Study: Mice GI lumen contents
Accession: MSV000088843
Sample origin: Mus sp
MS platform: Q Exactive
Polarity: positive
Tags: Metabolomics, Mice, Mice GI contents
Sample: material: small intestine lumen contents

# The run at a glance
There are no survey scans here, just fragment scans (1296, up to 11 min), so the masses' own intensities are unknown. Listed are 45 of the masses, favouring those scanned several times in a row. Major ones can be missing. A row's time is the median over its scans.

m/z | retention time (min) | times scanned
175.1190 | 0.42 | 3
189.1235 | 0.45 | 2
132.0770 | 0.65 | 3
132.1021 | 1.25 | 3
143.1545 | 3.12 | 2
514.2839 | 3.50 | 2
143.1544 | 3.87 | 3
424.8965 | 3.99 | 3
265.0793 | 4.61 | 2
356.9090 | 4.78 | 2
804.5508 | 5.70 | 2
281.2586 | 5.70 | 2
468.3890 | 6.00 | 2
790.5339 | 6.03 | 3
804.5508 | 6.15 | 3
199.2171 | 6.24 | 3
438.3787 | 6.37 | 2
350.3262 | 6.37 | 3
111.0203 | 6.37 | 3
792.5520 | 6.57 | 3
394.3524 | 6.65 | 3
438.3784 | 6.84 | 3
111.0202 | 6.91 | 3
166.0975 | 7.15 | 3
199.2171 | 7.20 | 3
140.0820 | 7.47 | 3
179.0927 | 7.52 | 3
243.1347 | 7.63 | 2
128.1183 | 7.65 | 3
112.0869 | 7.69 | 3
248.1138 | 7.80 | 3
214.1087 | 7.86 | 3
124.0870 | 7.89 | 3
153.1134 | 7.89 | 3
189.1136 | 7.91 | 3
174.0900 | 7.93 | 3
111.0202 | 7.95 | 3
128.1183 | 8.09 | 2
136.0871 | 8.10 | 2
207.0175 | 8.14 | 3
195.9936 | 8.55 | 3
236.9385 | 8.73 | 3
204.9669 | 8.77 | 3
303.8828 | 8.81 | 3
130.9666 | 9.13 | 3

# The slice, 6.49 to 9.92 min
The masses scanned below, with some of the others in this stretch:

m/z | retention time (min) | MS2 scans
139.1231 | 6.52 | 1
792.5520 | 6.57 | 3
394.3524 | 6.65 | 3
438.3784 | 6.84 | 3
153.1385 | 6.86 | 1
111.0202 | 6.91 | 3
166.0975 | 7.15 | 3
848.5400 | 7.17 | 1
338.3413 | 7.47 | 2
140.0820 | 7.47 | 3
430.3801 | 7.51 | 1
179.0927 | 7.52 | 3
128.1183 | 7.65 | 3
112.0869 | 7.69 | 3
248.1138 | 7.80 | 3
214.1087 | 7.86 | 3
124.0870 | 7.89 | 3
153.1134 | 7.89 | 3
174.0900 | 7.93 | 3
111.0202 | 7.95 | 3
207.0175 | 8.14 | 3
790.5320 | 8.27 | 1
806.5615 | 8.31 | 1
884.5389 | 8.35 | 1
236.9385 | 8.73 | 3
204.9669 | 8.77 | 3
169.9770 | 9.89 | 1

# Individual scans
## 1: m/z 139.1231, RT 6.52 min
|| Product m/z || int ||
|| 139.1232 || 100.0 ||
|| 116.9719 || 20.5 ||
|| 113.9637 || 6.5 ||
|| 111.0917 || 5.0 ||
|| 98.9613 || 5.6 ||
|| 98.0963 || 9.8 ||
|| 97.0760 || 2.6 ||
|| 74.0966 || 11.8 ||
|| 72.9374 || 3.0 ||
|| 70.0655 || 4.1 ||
Ion formula probably C8H15N2+. The call may need more than this one scan.

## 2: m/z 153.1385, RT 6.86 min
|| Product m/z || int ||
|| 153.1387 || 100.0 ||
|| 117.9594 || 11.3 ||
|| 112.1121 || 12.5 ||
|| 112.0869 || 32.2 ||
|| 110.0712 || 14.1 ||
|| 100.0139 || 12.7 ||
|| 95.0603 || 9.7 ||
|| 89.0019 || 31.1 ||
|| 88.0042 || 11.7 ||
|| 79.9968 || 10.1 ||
Ion formula C9H17N2+; adduct and structure open. A better scan would help confirm this.

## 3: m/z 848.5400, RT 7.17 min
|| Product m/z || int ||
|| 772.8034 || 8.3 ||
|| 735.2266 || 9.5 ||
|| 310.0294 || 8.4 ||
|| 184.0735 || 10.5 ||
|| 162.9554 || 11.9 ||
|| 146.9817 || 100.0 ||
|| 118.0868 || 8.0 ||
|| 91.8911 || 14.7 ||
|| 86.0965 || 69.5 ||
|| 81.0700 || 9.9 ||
Low-mass fragments fit 118.0868 C5H12NO2+, 86.0965 C5H12N+, 81.0700 C6H9+. No formula scored well. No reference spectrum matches.

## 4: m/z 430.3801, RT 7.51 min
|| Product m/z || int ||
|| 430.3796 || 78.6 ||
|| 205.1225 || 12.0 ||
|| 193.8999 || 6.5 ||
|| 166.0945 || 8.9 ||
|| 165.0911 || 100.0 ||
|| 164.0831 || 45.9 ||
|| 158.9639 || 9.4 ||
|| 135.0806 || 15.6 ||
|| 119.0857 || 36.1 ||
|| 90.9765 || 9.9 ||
Low-mass fragments fit 135.0806 C9H11O+, 119.0857 C9H11+. Candidate ion formulas, none certain: C26H53ClNO+ 0.09. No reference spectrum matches.

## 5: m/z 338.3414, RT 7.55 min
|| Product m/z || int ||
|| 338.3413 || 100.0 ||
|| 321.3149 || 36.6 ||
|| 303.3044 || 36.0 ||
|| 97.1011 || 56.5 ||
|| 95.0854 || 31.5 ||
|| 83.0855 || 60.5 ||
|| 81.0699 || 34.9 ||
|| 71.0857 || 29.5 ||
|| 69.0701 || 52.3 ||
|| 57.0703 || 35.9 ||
Ion C22H44NO+, likely [M+H]+ of C22H43NO; structure open. Confidence 0.94. Class: Fatty Acyls.
Peaks:
- 338.3413 = C22H44NO+ precursor
- 321.3149 = C22H41O+
- 303.3044 = C22H39+
- 97.1011 = C7H13+
- 95.0854 = C7H11+
- 83.0855 = C6H11+
- 81.0699 = C6H9+
- 71.0857 = C5H11+
- 69.0701 = C5H9+
- 57.0703 = C4H9+

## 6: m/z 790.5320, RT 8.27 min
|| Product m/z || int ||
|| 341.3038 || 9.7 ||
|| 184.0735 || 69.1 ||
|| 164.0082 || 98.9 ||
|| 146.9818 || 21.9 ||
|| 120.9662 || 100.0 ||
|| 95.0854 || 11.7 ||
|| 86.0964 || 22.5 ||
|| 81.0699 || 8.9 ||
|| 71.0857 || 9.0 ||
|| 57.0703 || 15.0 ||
Ion formula probably C43H78NNaO8P+. Confidence 0.58.
Peaks:
- 341.3038 = C21H41O3+
- 164.0082 = C2H8NNaO4P+
- 146.9818 = C2H5NaO4P+
- 95.0854 = C7H11+
- 86.0964 = C5H12N+
- 81.0699 = C6H9+
- 71.0857 = C5H11+
- 57.0703 = C4H9+

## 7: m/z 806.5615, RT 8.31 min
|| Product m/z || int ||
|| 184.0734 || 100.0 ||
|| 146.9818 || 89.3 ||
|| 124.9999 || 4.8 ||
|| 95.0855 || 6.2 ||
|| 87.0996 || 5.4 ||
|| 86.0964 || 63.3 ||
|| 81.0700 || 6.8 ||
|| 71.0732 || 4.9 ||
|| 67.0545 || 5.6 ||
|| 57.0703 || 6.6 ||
Low-mass fragments fit 95.0855 C7H11+, 86.0964 C5H12N+, 81.0700 C6H9+, 67.0545 C5H7+, 57.0703 C4H9+. No formula scored well. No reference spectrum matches.

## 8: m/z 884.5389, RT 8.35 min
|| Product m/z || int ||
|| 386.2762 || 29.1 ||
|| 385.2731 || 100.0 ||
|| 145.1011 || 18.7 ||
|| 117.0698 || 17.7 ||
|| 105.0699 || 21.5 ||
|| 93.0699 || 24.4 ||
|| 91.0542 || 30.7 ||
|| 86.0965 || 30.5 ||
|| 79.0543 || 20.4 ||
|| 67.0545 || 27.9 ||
Low-mass fragments fit 145.1011 C11H13+, 117.0698 C9H9+, 105.0699 C8H9+, 93.0699 C7H9+, 91.0542 C7H7+, 86.0965 C5H12N+, 79.0543 C6H7+, 67.0545 C5H7+. Possible markers: 91.0542 (benzyl or tropylium). No formula scored well. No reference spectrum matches.

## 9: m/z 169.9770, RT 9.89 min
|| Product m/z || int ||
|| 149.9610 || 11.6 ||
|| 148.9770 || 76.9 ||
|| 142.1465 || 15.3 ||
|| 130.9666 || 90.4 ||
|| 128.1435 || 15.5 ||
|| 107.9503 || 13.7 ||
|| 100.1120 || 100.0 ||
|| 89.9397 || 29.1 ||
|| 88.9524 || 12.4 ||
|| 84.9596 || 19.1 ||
Reads as iron adduct ion (FeC4H6N2O2+). Confidence 0.97.

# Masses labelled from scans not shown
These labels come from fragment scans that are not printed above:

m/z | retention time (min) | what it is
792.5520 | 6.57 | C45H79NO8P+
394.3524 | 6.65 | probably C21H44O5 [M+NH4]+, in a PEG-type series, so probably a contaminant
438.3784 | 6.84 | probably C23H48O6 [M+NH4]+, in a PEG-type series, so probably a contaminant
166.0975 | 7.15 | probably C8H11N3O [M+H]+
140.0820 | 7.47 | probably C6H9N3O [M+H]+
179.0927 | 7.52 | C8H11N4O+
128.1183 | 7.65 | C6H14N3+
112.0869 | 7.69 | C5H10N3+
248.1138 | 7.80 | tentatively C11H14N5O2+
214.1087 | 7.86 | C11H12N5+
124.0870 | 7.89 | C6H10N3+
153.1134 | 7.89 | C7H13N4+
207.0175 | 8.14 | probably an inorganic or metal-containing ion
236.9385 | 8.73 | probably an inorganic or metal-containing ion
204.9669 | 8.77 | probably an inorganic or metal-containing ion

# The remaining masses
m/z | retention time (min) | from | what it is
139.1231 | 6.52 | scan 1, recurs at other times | tentatively C8H15N2+ (perhaps background, or a peak's tail)
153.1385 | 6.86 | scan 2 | probably C9H17N2+
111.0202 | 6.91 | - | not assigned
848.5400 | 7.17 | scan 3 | not assigned
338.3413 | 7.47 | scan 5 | probably C22H43NO [M+H]+
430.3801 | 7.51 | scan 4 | not assigned
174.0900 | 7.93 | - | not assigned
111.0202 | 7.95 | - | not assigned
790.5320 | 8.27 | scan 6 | tentatively C43H78NNaO8P+
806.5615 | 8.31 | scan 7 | not assigned
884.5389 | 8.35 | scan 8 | not assigned
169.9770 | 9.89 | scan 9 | probably an iron adduct ion